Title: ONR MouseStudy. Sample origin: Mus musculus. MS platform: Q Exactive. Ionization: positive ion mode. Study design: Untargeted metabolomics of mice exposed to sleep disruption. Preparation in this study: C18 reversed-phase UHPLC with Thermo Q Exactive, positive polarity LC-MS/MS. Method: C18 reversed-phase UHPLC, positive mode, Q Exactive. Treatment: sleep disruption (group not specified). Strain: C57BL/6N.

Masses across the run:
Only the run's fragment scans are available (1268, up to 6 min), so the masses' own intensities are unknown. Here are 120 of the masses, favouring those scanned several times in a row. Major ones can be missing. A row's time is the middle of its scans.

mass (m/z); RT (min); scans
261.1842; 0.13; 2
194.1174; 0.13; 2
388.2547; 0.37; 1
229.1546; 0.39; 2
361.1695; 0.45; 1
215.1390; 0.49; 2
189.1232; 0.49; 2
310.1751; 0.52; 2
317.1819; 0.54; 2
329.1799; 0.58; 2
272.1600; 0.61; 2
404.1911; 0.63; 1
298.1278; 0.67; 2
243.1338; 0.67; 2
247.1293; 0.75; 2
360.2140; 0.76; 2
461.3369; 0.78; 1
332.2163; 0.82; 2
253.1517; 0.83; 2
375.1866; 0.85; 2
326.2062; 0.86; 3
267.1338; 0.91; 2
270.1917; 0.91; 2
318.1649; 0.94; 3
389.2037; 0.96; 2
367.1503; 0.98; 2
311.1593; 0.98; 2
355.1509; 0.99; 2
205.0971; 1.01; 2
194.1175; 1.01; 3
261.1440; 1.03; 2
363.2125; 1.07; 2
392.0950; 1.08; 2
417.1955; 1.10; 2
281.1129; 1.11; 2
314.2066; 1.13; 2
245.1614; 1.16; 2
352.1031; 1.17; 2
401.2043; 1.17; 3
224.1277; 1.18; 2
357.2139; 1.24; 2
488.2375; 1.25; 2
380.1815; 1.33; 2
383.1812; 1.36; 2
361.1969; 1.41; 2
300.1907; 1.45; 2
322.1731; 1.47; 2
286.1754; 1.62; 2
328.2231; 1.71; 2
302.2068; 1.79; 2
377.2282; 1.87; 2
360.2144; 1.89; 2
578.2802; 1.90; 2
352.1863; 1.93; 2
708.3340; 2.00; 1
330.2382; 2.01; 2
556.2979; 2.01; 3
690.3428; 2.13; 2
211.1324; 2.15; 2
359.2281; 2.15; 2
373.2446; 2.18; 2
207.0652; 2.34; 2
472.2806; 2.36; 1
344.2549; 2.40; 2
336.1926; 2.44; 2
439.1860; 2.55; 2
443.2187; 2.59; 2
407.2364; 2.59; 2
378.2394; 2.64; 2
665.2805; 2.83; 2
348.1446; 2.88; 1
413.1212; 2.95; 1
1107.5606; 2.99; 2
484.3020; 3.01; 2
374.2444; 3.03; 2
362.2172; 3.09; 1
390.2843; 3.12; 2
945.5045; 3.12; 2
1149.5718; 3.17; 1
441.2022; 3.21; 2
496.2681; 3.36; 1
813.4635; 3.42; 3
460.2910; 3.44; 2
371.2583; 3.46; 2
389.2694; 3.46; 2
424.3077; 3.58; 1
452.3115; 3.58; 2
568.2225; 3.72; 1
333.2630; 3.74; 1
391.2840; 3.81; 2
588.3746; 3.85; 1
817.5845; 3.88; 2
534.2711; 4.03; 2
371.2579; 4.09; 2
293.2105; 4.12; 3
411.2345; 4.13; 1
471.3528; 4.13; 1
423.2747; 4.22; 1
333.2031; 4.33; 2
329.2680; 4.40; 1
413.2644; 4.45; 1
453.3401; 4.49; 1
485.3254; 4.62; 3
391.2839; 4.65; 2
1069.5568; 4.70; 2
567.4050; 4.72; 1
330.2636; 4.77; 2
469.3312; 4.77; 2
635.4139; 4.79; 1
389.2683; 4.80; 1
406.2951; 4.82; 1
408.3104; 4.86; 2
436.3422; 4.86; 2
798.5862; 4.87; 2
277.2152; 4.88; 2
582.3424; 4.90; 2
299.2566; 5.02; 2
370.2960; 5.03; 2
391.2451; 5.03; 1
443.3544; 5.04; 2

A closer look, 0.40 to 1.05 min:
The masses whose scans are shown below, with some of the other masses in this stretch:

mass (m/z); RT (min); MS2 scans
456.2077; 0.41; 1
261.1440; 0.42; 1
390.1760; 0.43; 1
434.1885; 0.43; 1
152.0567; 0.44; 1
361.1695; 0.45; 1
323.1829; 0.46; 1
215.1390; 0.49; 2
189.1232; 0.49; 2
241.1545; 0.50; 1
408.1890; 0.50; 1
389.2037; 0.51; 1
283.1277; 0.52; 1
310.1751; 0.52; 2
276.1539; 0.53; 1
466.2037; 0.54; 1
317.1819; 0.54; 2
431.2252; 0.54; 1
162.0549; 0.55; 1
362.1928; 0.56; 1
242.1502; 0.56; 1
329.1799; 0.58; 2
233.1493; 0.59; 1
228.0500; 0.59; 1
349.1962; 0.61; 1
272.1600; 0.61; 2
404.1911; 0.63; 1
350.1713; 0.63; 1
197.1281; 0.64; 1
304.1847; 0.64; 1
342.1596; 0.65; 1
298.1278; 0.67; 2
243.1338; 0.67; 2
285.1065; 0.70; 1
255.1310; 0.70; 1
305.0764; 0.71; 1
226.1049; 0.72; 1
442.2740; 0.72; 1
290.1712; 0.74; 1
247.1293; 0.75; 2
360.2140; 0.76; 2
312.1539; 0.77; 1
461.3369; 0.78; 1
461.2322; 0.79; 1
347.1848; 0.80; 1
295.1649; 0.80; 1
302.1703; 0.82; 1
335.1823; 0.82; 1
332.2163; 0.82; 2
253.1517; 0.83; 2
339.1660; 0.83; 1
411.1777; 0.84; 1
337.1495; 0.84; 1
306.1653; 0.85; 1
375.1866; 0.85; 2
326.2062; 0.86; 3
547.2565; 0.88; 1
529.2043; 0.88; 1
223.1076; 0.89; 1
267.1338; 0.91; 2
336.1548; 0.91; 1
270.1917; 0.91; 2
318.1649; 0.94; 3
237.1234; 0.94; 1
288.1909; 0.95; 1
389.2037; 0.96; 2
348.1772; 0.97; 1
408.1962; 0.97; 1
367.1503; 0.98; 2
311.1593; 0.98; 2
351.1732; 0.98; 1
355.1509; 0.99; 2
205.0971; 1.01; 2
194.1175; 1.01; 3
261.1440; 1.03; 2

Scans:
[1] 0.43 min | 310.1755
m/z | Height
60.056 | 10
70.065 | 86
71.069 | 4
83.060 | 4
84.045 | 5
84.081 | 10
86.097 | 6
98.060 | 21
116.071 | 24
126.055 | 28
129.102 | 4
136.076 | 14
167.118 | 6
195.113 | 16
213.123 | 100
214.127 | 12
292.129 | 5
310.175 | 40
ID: Likely Pro-Pro-Pro, O=C(O)C1CCCN1C(=O)C1CCCN1C(=O)C1CCCN1 or a close isomer (C15H23N3O4, [M+H]+). Class: Polypeptides.
Fragment ions: 310.175 = C15H24N3O4+ (precursor) | 213.123 = C10H17N2O3+ | 195.113 = C10H15N2O2+ | 167.118 = C9H15N2O+ | 136.076 = C8H10NO+ | 126.055 = C6H8NO2+ | 116.071 = C5H10NO2+ | 98.060 = C5H8NO+ | 86.097 = C5H12N+ | 84.081 = C5H10N+ | 84.045 = C4H6NO+ | 70.065 = C4H8N+

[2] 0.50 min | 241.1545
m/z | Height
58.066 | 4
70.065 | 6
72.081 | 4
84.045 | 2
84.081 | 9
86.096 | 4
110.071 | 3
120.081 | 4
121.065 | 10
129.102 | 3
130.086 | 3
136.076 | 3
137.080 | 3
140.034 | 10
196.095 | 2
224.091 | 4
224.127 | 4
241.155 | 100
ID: Ion formula probably C12H21N2O3+.
Fragment ions: 241.155 = C12H21N2O3+ (precursor) | 224.127 = C12H18NO3+ | 140.034 = C6H6NO3+ | 136.076 = C8H10NO+ | 130.086 = C6H12NO2+ | 129.102 = C6H13N2O+ | 121.065 = C8H9O+ | 120.081 = C8H10N+ | 86.096 = C5H12N+ | 84.081 = C5H10N+ | 84.045 = C4H6NO+ | 72.081 = C4H10N+ | 70.065 = C4H8N+ | 58.066 = C3H8N+

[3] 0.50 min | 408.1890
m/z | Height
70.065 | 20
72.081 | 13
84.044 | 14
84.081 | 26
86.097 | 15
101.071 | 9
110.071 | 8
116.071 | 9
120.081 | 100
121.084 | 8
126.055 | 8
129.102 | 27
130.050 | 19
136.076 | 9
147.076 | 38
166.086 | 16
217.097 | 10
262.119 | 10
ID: Likely Phe-Asn-Gln, NC(=O)CCC(NC(=O)C(CC(N)=O)NC(=O)C(N)Cc1ccccc1)C(=O)O or a close isomer (C18H25N5O6, [M+H]+). Class: Polypeptides.
Fragment ions: 262.119 = C13H16N3O3+ | 217.097 = C12H13N2O2+ | 166.086 = C9H12NO2+ | 147.076 = C5H11N2O3+ | 136.076 = C8H10NO+ | 130.050 = C5H8NO3+ | 129.102 = C6H13N2O+ | 126.055 = C6H8NO2+ | 120.081 = C8H10N+ | 116.071 = C5H10NO2+ | 110.071 = C5H8N3+ | 101.071 = C4H9N2O+ | 86.097 = C5H12N+ | 84.081 = C5H10N+ | 84.044 = C4H6NO+ | 72.081 = C4H10N+ | 70.065 = C4H8N+

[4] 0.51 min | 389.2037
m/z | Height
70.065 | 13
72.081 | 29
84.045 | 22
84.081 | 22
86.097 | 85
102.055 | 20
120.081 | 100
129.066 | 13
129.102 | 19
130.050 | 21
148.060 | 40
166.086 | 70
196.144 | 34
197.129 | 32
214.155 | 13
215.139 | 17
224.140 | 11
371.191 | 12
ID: [M+H]+ of C16H28N4O7; a weak lead is Leu-Glu-Gln, CC(C)CC(N)C(=O)NC(CCC(=O)O)C(=O)NC(CCC(N)=O)C(=O)O or something close to it. Class: Polypeptides.
Fragment ions: 371.191 = C16H27N4O6+ | 224.140 = C11H18N3O2+ | 215.139 = C10H19N2O3+ | 214.155 = C10H20N3O2+ | 197.129 = C10H17N2O2+ | 196.144 = C10H18N3O+ | 166.086 = C9H12NO2+ | 148.060 = C5H10NO4+ | 130.050 = C5H8NO3+ | 129.102 = C6H13N2O+ | 129.066 = C5H9N2O2+ | 120.081 = C8H10N+ | 102.055 = C4H8NO2+ | 86.097 = C5H12N+ | 84.081 = C5H10N+ | 84.045 = C4H6NO+ | 72.081 = C4H10N+ | 70.065 = C4H8N+

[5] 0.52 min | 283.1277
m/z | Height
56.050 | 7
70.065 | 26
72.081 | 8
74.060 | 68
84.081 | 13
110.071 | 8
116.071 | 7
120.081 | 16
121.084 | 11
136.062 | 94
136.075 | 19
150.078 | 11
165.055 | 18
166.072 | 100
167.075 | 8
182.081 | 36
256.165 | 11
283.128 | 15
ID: Composition C13H19N2O5+; not identified further.

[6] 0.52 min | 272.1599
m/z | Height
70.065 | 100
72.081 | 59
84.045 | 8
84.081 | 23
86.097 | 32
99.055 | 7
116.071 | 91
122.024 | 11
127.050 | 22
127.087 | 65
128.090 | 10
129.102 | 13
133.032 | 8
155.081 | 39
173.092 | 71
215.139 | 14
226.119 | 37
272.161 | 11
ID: Likely formula C12H21N3O4 ([M+H]+, ion C12H22N3O4+). This scan alone may not settle the call.
Ranked candidates for C12H21N3O4 [M+H]+: Val-Gly-Pro, CC(C)C(N)C(=O)NCC(=O)N1CCCC1C(=O)O (0.07) | Gly-Val-Pro, CC(C)C(NC(=O)CN)C(=O)N1CCCC1C(=O)O (0.07) | not listed (0.86)
Fragment ions: 272.161 = C12H22N3O4+ (precursor) | 226.119 = C10H16N3O3+ | 215.139 = C10H19N2O3+ | 173.092 = C7H13N2O3+ | 155.081 = C7H11N2O2+ | 129.102 = C6H13N2O+ | 127.087 = C6H11N2O+ | 127.050 = C5H7N2O2+ | 122.024 = C6H4NO2+ | 116.071 = C5H10NO2+ | 99.055 = C4H7N2O+ | 86.097 = C5H12N+ | 84.081 = C5H10N+ | 84.045 = C4H6NO+ | 72.081 = C4H10N+ | 70.065 = C4H8N+

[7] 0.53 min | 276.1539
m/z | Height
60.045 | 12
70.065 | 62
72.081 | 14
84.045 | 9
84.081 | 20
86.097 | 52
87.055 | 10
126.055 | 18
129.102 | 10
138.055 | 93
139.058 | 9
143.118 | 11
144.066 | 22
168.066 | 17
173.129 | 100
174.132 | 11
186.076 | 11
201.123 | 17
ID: Likely formula C11H21N3O5 ([M+H]+, ion C11H22N3O5+).
Fragment ions: 201.123 = C9H17N2O3+ | 186.076 = C8H12NO4+ | 173.129 = C8H17N2O2+ | 168.066 = C8H10NO3+ | 144.066 = C6H10NO3+ | 143.118 = C7H15N2O+ | 138.055 = C7H8NO2+ | 129.102 = C6H13N2O+ | 126.055 = C6H8NO2+ | 87.055 = C3H7N2O+ | 86.097 = C5H12N+ | 84.081 = C5H10N+ | 84.045 = C4H6NO+ | 72.081 = C4H10N+ | 70.065 = C4H8N+ | 60.045 = C2H6NO+

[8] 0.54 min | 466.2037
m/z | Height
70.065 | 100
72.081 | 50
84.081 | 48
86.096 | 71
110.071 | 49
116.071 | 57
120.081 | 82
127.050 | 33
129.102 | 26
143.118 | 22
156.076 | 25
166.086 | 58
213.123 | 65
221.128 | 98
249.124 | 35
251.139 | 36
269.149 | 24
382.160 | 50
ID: Candidate ion formulas, none certain: C18H32N3O11+ 0.10. Small ions: 156.076 C6H10N3O2+, 129.102 C6H13N2O+, 127.050 C5H7N2O2+, 120.081 C8H10N+, 116.071 C5H10NO2+, 86.096 C5H12N+, 84.081 C5H10N+, 72.081 C4H10N+, 70.065 C4H8N+. Commonly read as 120.081 (phenylalanine immonium), 86.096 (leucine or isoleucine immonium), 84.081 (lysine or pipecolate immonium), though other structures fit.

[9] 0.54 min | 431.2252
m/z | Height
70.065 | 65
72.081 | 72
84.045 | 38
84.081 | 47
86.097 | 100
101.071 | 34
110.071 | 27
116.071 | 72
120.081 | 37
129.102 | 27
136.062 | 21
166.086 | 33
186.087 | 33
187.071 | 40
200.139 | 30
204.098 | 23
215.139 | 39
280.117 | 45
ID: Likely formula C17H30N6O7 ([M+H]+, ion C17H31N6O7+). Class: Polypeptides. This scan alone may not settle the call.
Ranked candidates for C17H30N6O7 [M+H]+: CC(C)CC(NC(=O)C(N)CC(N)=O)C(=O)NC(CCC(N)=O)C(=O)NCC(=O)O (0.07) | CCC(C)C(NC(=O)C(N)CC(N)=O)C(=O)NC(CCC(N)=O)C(=O)NCC(=O)O (in silico) (0.04) | not listed (0.89)
Fragment ions: 280.117 = C14H18NO5+ | 215.139 = C10H19N2O3+ | 204.098 = C7H14N3O4+ | 200.139 = C9H18N3O2+ | 187.071 = C7H11N2O4+ | 186.087 = C7H12N3O3+ | 166.086 = C9H12NO2+ | 136.062 = C5H6N5+ | 129.102 = C6H13N2O+ | 120.081 = C8H10N+ | 116.071 = C5H10NO2+ | 110.071 = C5H8N3+ | 101.071 = C4H9N2O+ | 86.097 = C5H12N+ | 84.081 = C5H10N+ | 84.045 = C4H6NO+ | 72.081 = C4H10N+ | 70.065 = C4H8N+

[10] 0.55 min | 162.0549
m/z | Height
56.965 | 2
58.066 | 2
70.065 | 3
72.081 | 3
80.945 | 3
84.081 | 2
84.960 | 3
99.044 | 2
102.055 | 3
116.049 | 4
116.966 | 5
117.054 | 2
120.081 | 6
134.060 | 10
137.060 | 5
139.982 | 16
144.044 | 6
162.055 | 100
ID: Likely formula C9H7NO2 ([M+H]+, ion C9H8NO2+).

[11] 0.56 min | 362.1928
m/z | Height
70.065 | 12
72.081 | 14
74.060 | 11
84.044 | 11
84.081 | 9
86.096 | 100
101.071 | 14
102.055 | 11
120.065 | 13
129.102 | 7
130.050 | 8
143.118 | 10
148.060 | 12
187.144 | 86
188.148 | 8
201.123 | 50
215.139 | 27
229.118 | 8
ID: Likely formula C15H27N3O7 ([M+H]+, ion C15H28N3O7+).
Fragment ions: 229.118 = C10H17N2O4+ | 215.139 = C10H19N2O3+ | 201.123 = C9H17N2O3+ | 187.144 = C9H19N2O2+ | 148.060 = C5H10NO4+ | 143.118 = C7H15N2O+ | 130.050 = C5H8NO3+ | 129.102 = C6H13N2O+ | 120.065 = C4H10NO3+ | 102.055 = C4H8NO2+ | 101.071 = C4H9N2O+ | 86.096 = C5H12N+ | 84.081 = C5H10N+ | 84.044 = C4H6NO+ | 74.060 = C3H8NO+ | 72.081 = C4H10N+ | 70.065 = C4H8N+

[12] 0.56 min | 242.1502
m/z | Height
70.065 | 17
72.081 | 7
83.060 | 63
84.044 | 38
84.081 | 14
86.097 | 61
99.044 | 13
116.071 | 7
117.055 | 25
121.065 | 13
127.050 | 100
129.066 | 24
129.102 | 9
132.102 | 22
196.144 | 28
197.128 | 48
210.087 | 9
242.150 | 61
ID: Composition C11H20N3O3+; not identified further. Class: Carboxylic acids and derivatives.
Ranked candidates: CCC(C)C(NC(=O)C1CCC(N)=N1)C(=O)O as [M+H]+ (in silico) (0.15) | Gln-Ile, CCC(C)C(NC(=O)C(N)CCC(N)=O)C(=O)O as [M+H-H2O]+ (0.08) | CC(C)CC1NC(=O)C(CCC(N)=O)NC1=O as [M+H]+ (0.05) | not listed (0.72)
Fragment ions: 242.150 = C11H20N3O3+ (precursor) | 197.128 = C10H17N2O2+ | 196.144 = C10H18N3O+ | 132.102 = C6H14NO2+ | 129.102 = C6H13N2O+ | 129.066 = C5H9N2O2+ | 127.050 = C5H7N2O2+ | 121.065 = C8H9O+ | 117.055 = C5H9O3+ | 116.071 = C5H10NO2+ | 99.044 = C5H7O2+ | 86.097 = C5H12N+ | 84.081 = C5H10N+ | 84.044 = C4H6NO+ | 83.060 = C4H7N2+ | 72.081 = C4H10N+ | 70.065 = C4H8N+

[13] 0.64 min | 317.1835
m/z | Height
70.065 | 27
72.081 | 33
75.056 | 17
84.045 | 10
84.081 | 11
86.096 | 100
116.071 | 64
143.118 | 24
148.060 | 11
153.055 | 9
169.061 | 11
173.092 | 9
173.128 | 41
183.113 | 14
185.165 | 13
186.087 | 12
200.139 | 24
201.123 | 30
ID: Ion formula probably C13H25N4O5+. This scan alone may not settle the call.
Fragment ions: 201.123 = C9H17N2O3+ | 200.139 = C9H18N3O2+ | 186.087 = C7H12N3O3+ | 185.165 = C10H21N2O+ | 183.113 = C9H15N2O2+ | 173.128 = C8H17N2O2+ | 173.092 = C7H13N2O3+ | 169.061 = C7H9N2O3+ | 153.055 = C8H9O3+ | 148.060 = C5H10NO4+ | 143.118 = C7H15N2O+ | 116.071 = C5H10NO2+ | 86.096 = C5H12N+ | 84.081 = C5H10N+ | 84.045 = C4H6NO+ | 75.056 = C2H7N2O+ | 72.081 = C4H10N+ | 70.065 = C4H8N+

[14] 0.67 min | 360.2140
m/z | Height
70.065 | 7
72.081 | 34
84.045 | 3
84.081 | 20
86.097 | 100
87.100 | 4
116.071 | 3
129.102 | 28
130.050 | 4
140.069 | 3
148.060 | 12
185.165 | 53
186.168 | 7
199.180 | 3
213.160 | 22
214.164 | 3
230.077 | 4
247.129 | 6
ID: [M+H]+ of C16H29N3O6; a weak lead is Leu-Val-Glu, CC(C)CC(N)C(=O)NC(C(=O)NC(CCC(=O)O)C(=O)O)C(C)C or something close to it. Class: Polypeptides.
Ranked candidates for C16H29N3O6 [M+H]+: Leu-Val-Glu, CC(C)CC(N)C(=O)NC(C(=O)NC(CCC(=O)O)C(=O)O)C(C)C (0.08) | Val-Leu-Glu, CC(C)CC(NC(=O)C(N)C(C)C)C(=O)NC(CCC(=O)O)C(=O)O (0.06) | not listed (0.86)
Fragment ions: 247.129 = C10H19N2O5+ | 213.160 = C11H21N2O2+ | 185.165 = C10H21N2O+ | 148.060 = C5H10NO4+ | 130.050 = C5H8NO3+ | 129.102 = C6H13N2O+ | 86.097 = C5H12N+ | 84.081 = C5H10N+ | 72.081 = C4H10N+ | 70.065 = C4H8N+

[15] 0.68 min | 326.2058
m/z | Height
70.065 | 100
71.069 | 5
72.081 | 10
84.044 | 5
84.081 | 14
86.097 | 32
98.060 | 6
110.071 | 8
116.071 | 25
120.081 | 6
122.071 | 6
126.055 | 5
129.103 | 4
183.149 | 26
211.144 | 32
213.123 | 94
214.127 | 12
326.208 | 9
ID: [M+H]+ of C16H27N3O4; a weak lead is Ile-Pro-Pro, CCC(C)C(N)C(=O)N1CCCC1C(=O)N1CCCC1C(=O)O or something close to it. Class: Polypeptides.
Fragment ions: 326.208 = C16H28N3O4+ (precursor) | 213.123 = C10H17N2O3+ | 211.144 = C11H19N2O2+ | 183.149 = C10H19N2O+ | 129.103 = C6H13N2O+ | 126.055 = C6H8NO2+ | 122.071 = C6H8N3+ | 120.081 = C8H10N+ | 116.071 = C5H10NO2+ | 110.071 = C5H8N3+ | 98.060 = C5H8NO+ | 86.097 = C5H12N+ | 84.081 = C5H10N+ | 84.044 = C4H6NO+ | 72.081 = C4H10N+ | 70.065 = C4H8N+

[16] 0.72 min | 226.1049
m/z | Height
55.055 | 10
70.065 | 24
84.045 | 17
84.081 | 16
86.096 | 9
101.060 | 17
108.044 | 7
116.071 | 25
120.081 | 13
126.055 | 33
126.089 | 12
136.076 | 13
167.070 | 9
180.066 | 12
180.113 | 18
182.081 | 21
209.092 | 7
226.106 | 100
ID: Likely formula C9H17NO4 ([M+Na]+, ion C9H17NNaO4+). Another ion of the same compound would help confirm this.
Fragment ions: 226.106 = C9H17NNaO4+ (precursor) | 167.070 = C9H11O3+ | 136.076 = C8H10NO+ | 126.089 = C5H13NNaO+ | 126.055 = C6H8NO2+ | 120.081 = C8H10N+ | 116.071 = C5H10NO2+ | 108.044 = C6H6NO+ | 101.060 = C5H9O2+ | 86.096 = C5H12N+ | 84.081 = C5H10N+ | 84.045 = C4H6NO+ | 70.065 = C4H8N+ | 55.055 = C4H7+

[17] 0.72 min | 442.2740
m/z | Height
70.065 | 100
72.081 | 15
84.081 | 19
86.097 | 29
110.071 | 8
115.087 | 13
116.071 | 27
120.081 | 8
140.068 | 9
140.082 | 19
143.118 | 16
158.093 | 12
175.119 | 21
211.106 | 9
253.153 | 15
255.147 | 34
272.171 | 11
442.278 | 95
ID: Likely formula C19H35N7O5 ([M+H]+, ion C19H36N7O5+). Class: Polypeptides.
Fragment ions: 442.278 = C19H36N7O5+ (precursor) | 272.171 = C11H22N5O3+ | 253.153 = C11H19N5O2+• | 175.119 = C6H15N4O2+ | 158.093 = C6H12N3O2+ | 143.118 = C7H15N2O+ | 140.082 = C6H10N3O+ | 120.081 = C8H10N+ | 116.071 = C5H10NO2+ | 115.087 = C5H11N2O+ | 110.071 = C5H8N3+ | 86.097 = C5H12N+ | 84.081 = C5H10N+ | 72.081 = C4H10N+ | 70.065 = C4H8N+

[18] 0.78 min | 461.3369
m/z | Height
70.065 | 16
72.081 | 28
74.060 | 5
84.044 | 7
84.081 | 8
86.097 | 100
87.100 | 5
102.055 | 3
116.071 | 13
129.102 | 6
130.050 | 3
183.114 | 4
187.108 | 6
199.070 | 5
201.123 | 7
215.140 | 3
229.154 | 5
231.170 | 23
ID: Candidate ion formulas, none certain: C27H45N2O4+ 0.64. Top candidate: [M+H]+ of C27H44N2O4. If C27H45N2O4+: assigned ions: 231.170 C11H23N2O3+, 229.154 C11H21N2O3+, 201.123 C9H17N2O3+, 199.070 C8H11N2O4+, 187.108 C8H15N2O3+, 129.102 C6H13N2O+, 116.071 C5H10NO2+, 86.097 C5H12N+, 84.081 C5H10N+, 84.044 C4H6NO+, 74.060 C3H8NO+, 72.081 C4H10N+, 70.065 C4H8N+.

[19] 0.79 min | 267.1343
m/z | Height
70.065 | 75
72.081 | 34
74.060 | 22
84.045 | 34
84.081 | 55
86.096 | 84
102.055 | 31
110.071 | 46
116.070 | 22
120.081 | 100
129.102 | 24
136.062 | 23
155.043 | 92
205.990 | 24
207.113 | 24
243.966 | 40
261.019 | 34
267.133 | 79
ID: Ion formula probably C13H19N2O4+.
Fragment ions: 267.133 = C13H19N2O4+ (precursor) | 207.113 = C11H15N2O2+ | 129.102 = C6H13N2O+ | 120.081 = C8H10N+ | 116.070 = C5H10NO2+ | 102.055 = C4H8NO2+ | 86.096 = C5H12N+ | 84.081 = C5H10N+ | 84.045 = C4H6NO+ | 74.060 = C3H8NO+ | 72.081 = C4H10N+ | 70.065 = C4H8N+

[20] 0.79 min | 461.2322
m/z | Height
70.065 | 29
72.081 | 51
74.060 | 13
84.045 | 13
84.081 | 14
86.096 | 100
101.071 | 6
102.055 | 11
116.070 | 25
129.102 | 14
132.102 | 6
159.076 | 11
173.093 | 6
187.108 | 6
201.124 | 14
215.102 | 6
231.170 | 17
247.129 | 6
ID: Small ions: 159.076 C6H11N2O3+, 116.070 C5H10NO2+, 102.055 C4H8NO2+, 101.071 C4H9N2O+, 86.096 C5H12N+, 84.081 C5H10N+, 84.045 C4H6NO+, 74.060 C3H8NO+, 72.081 C4H10N+, 70.065 C4H8N+. Commonly read as 86.096 (leucine or isoleucine immonium), 70.065 (proline immonium), though other structures fit.

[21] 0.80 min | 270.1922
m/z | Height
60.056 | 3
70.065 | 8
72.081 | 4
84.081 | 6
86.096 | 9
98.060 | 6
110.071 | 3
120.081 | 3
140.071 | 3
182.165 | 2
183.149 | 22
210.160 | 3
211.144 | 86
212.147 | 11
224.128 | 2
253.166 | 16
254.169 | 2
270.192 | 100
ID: [M+H]+ of C12H23N5O2; a weak lead is cyclo(L-Leu-Arg), CC(C)CC1NC(=O)C(CCCNC(=N)N)NC1=O or something close to it. Class: Carboxylic acids and derivatives.
Ranked candidates for C12H23N5O2 [M+H]+: cyclo(L-Leu-Arg), CC(C)CC1NC(=O)C(CCCNC(=N)N)NC1=O (0.44) | CCC(C)C1NC(=O)C(CCCNC(=N)N)NC1=O (in silico) (0.07) | not listed (0.49)
Fragment ions: 270.192 = C12H24N5O2+ (precursor) | 253.166 = C12H21N4O2+ | 211.144 = C11H19N2O2+ | 183.149 = C10H19N2O+ | 98.060 = C5H8NO+ | 86.096 = C5H12N+ | 84.081 = C5H10N+ | 72.081 = C4H10N+ | 70.065 = C4H8N+

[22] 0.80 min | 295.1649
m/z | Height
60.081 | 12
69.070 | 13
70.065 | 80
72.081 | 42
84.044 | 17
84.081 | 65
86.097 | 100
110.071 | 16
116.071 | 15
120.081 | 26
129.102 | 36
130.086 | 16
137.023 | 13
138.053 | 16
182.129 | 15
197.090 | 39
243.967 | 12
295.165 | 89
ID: Likely formula C15H22N2O4 ([M+H]+, ion C15H23N2O4+). This scan alone may not settle the call.
Fragment ions: 295.165 = C15H23N2O4+ (precursor) | 137.023 = C7H5O3+ | 130.086 = C6H12NO2+ | 129.102 = C6H13N2O+ | 120.081 = C8H10N+ | 116.071 = C5H10NO2+ | 86.097 = C5H12N+ | 84.081 = C5H10N+ | 84.044 = C4H6NO+ | 72.081 = C4H10N+ | 70.065 = C4H8N+ | 69.070 = C5H9+ | 60.081 = C3H10N+

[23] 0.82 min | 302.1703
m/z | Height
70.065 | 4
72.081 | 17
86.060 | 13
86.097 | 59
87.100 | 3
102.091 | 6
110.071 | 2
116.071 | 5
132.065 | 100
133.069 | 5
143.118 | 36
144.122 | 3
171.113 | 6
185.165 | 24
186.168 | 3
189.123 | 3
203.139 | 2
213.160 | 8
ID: Likely formula C13H23N3O5 ([M+H]+, ion C13H24N3O5+). Class: Carboxylic acids and derivatives.
Ranked candidates for C13H23N3O5 [M+H]+: CCC(C)C(NC(=O)CN)C(=O)N1CC(O)CC1C(=O)O (in silico) (0.15) | CC(C)CC(NC(=O)CN)C(=O)N1CC(O)CC1C(=O)O (0.13) | not listed (0.72)
Fragment ions: 213.160 = C11H21N2O2+ | 185.165 = C10H21N2O+ | 171.113 = C8H15N2O2+ | 143.118 = C7H15N2O+ | 132.065 = C5H10NO3+ | 116.071 = C5H10NO2+ | 102.091 = C5H12NO+ | 86.097 = C5H12N+ | 86.060 = C4H8NO+ | 72.081 = C4H10N+

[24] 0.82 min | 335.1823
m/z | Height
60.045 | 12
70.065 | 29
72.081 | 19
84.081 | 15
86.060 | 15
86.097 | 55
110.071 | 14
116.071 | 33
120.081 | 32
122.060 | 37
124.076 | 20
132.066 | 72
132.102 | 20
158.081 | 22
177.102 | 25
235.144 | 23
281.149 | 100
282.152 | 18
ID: Ion formula probably C14H27N2O7+.
Fragment ions: 281.149 = C14H21N2O4+ | 235.144 = C13H19N2O2+ | 177.102 = C10H13N2O+ | 158.081 = C7H12NO3+ | 132.102 = C6H14NO2+ | 132.066 = C5H10NO3+ | 124.076 = C7H10NO+ | 122.060 = C7H8NO+ | 120.081 = C8H10N+ | 116.071 = C5H10NO2+ | 86.097 = C5H12N+ | 86.060 = C4H8NO+ | 84.081 = C5H10N+ | 72.081 = C4H10N+ | 70.065 = C4H8N+ | 60.045 = C2H6NO+

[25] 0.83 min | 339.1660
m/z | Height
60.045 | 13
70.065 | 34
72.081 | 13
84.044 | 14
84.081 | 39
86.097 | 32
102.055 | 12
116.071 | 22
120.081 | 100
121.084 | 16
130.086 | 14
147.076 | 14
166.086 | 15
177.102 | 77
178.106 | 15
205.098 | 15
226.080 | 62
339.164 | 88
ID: Likely formula C13H24N4O5 ([M+Na]+, ion C13H24N4NaO5+).
Fragment ions: 339.164 = C13H24N4NaO5+ (precursor) | 226.080 = C7H13N3NaO4+ | 205.098 = C11H13N2O2+ | 177.102 = C10H13N2O+ | 166.086 = C9H12NO2+ | 147.076 = C5H11N2O3+ | 130.086 = C6H12NO2+ | 120.081 = C8H10N+ | 116.071 = C5H10NO2+ | 102.055 = C4H8NO2+ | 86.097 = C5H12N+ | 84.081 = C5H10N+ | 84.044 = C4H6NO+ | 72.081 = C4H10N+ | 70.065 = C4H8N+ | 60.045 = C2H6NO+

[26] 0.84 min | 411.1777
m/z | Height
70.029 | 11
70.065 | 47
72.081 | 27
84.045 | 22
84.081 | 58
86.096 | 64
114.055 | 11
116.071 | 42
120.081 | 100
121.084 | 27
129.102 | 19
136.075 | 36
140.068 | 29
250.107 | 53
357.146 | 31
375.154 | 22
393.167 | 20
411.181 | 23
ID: Mass differences fit H2O to 393.167, 3 H2O to 357.146. Small ions: 120.081 C8H10N+, 116.071 C5H10NO2+, 114.055 C5H8NO2+, 86.096 C5H12N+, 84.081 C5H10N+, 84.045 C4H6NO+, 72.081 C4H10N+, 70.065 C4H8N+, 70.029 C3H4NO+. Commonly read as 120.081 (phenylalanine immonium), 86.096 (leucine or isoleucine immonium), 84.081 (lysine or pipecolate immonium), though other structures fit.

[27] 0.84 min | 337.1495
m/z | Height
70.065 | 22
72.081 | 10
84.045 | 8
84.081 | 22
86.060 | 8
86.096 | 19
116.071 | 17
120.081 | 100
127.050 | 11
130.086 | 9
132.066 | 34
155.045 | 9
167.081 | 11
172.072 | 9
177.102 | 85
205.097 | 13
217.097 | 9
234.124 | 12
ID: Likely formula C15H20N4O5 ([M+H]+, ion C15H21N4O5+). Class: Polypeptides.
Ranked candidates for C15H20N4O5 [M+H]+: NCC(=O)NC(Cc1ccccc1)C(=O)NCC(=O)NCC(=O)O (0.51) | not listed (0.49)
Fragment ions: 234.124 = C12H16N3O2+ | 217.097 = C12H13N2O2+ | 205.097 = C11H13N2O2+ | 177.102 = C10H13N2O+ | 172.072 = C6H10N3O3+ | 167.081 = C8H11N2O2+ | 155.045 = C6H7N2O3+ | 132.066 = C5H10NO3+ | 130.086 = C6H12NO2+ | 127.050 = C5H7N2O2+ | 120.081 = C8H10N+ | 116.071 = C5H10NO2+ | 86.096 = C5H12N+ | 86.060 = C4H8NO+ | 84.081 = C5H10N+ | 84.045 = C4H6NO+ | 72.081 = C4H10N+ | 70.065 = C4H8N+

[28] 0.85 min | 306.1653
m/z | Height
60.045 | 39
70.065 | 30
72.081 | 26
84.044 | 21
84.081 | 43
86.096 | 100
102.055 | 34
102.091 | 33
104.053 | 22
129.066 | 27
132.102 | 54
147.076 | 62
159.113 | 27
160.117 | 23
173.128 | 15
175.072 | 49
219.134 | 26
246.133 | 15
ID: [M+H]+ of C12H23N3O6; a weak lead is Ser-Ser-Ile, CCC(C)C(NC(=O)C(CO)NC(=O)C(N)CO)C(=O)O or something close to it.
Fragment ions: 246.133 = C11H20NO5+ | 219.134 = C9H19N2O4+ | 175.072 = C6H11N2O4+ | 173.128 = C8H17N2O2+ | 159.113 = C7H15N2O2+ | 147.076 = C5H11N2O3+ | 132.102 = C6H14NO2+ | 129.066 = C5H9N2O2+ | 102.091 = C5H12NO+ | 102.055 = C4H8NO2+ | 86.096 = C5H12N+ | 84.081 = C5H10N+ | 84.044 = C4H6NO+ | 72.081 = C4H10N+ | 70.065 = C4H8N+ | 60.045 = C2H6NO+

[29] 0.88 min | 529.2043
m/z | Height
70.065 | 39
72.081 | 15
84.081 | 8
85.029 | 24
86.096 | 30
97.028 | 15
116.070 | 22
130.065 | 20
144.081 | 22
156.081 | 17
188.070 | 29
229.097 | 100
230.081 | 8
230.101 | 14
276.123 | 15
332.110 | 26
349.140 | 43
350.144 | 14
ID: Likely formula C23H32N2O12 ([M+H]+, ion C23H33N2O12+).
Fragment ions: 349.140 = C17H21N2O6+ | 332.110 = C14H20O9+• | 276.123 = C15H18NO4+ | 230.081 = C13H12NO3+ | 229.097 = C13H13N2O2+ | 188.070 = C11H10NO2+ | 156.081 = C11H10N+ | 144.081 = C10H10N+ | 130.065 = C9H8N+ | 116.070 = C5H10NO2+ | 97.028 = C5H5O2+ | 86.096 = C5H12N+ | 85.029 = C4H5O2+ | 84.081 = C5H10N+ | 72.081 = C4H10N+ | 70.065 = C4H8N+

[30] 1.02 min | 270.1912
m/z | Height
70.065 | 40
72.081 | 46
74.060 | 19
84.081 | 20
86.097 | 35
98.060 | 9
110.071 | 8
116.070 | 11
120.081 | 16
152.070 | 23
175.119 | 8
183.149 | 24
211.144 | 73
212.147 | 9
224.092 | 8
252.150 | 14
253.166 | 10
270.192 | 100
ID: Likely formula C12H23N5O2 ([M+H]+, ion C12H24N5O2+). Class: Carboxylic acids and derivatives.
Ranked candidates for C12H23N5O2 [M+H]+: cyclo(L-Leu-Arg), CC(C)CC1NC(=O)C(CCCNC(=N)N)NC1=O (0.19) | CCC(C)C1NC(=O)C(CCCNC(=N)N)NC1=O (in silico) (0.07) | not listed (0.74)
Fragment ions: 270.192 = C12H24N5O2+ (precursor) | 253.166 = C12H21N4O2+ | 211.144 = C11H19N2O2+ | 183.149 = C10H19N2O+ | 175.119 = C6H15N4O2+ | 152.070 = C8H10NO2+ | 120.081 = C8H10N+ | 116.070 = C5H10NO2+ | 110.071 = C5H8N3+ | 98.060 = C5H8NO+ | 86.097 = C5H12N+ | 84.081 = C5H10N+ | 74.060 = C3H8NO+ | 72.081 = C4H10N+ | 70.065 = C4H8N+

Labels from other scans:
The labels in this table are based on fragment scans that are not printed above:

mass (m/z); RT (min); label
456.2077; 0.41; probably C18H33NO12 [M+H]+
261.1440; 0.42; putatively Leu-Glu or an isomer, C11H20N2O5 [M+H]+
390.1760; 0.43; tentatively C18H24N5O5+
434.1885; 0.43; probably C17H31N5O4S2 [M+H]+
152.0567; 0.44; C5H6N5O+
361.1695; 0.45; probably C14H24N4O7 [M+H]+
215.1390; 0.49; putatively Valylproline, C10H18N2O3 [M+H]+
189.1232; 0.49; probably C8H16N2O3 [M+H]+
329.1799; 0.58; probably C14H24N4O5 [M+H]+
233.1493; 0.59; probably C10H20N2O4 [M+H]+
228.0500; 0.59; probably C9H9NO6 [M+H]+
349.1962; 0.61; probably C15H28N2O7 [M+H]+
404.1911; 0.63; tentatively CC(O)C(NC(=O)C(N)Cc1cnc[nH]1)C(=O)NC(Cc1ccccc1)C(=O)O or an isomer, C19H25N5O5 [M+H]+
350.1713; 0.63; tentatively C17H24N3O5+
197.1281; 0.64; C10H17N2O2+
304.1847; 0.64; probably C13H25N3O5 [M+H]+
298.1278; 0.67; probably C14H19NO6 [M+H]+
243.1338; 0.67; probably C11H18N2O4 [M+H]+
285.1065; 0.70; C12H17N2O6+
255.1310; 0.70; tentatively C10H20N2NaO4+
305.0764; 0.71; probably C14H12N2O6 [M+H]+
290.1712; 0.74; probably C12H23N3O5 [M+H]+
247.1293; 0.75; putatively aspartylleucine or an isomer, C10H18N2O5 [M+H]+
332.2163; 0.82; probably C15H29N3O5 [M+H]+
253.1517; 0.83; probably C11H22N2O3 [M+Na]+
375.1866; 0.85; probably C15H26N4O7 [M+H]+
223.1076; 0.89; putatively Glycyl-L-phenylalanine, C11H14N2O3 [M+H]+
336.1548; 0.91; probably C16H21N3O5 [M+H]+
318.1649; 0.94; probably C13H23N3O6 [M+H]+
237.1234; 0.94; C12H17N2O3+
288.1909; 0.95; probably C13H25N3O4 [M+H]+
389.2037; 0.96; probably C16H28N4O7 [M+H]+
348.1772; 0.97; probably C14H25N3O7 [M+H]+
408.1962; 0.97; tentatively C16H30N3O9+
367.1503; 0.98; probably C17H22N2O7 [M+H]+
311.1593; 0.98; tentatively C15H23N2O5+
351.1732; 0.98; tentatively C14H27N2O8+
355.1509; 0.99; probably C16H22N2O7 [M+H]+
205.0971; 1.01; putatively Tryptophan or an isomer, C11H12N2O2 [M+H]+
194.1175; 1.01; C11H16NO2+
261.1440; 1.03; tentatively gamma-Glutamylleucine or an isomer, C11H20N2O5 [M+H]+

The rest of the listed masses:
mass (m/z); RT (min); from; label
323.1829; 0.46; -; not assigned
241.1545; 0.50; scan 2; tentatively C12H21N2O3+
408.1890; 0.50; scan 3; likely Phe-Asn-Gln or an isomer, C18H25N5O6 [M+H]+
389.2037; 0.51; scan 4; tentatively Leu-Glu-Gln or an isomer, C16H28N4O7 [M+H]+
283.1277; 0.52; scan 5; probably C13H19N2O5+
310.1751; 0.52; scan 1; likely Pro-Pro-Pro or an isomer, C15H23N3O4 [M+H]+
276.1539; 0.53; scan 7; probably C11H21N3O5 [M+H]+
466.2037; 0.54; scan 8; not assigned
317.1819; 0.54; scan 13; tentatively C13H25N4O5+
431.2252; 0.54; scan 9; probably C17H30N6O7 [M+H]+
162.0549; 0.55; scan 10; probably C9H7NO2 [M+H]+
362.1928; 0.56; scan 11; probably C15H27N3O7 [M+H]+
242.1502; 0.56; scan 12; C11H20N3O3+
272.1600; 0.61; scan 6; probably C12H21N3O4 [M+H]+
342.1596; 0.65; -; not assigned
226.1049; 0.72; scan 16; probably C9H17NO4 [M+Na]+
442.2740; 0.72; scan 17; probably C19H35N7O5 [M+H]+
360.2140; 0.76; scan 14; tentatively Leu-Val-Glu or an isomer, C16H29N3O6 [M+H]+
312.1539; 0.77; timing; probably [M+Na]+ of the molecule that gives 290.1712 (C12H23N3O5)
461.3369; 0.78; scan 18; not assigned
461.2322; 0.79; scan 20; not assigned
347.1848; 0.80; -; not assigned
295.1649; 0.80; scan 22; probably C15H22N2O4 [M+H]+
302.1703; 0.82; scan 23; probably C13H23N3O5 [M+H]+
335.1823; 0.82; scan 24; tentatively C14H27N2O7+
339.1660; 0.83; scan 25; probably C13H24N4O5 [M+Na]+
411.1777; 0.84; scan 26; not assigned
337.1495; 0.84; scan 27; probably C15H20N4O5 [M+H]+
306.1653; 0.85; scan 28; tentatively Ser-Ser-Ile or an isomer, C12H23N3O6 [M+H]+
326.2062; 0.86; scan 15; tentatively Ile-Pro-Pro or an isomer, C16H27N3O4 [M+H]+
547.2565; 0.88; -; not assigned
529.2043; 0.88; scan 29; probably C23H32N2O12 [M+H]+
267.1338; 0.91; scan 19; tentatively C13H19N2O4+
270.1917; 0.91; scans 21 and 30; tentatively cyclo(L-Leu-Arg) or an isomer, C12H23N5O2 [M+H]+

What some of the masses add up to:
- At 0.74 min, 2 masses probably come from one molecule, C12H23N3O5: 290.1712 [M+H]+ and 312.1539 [M+Na]+.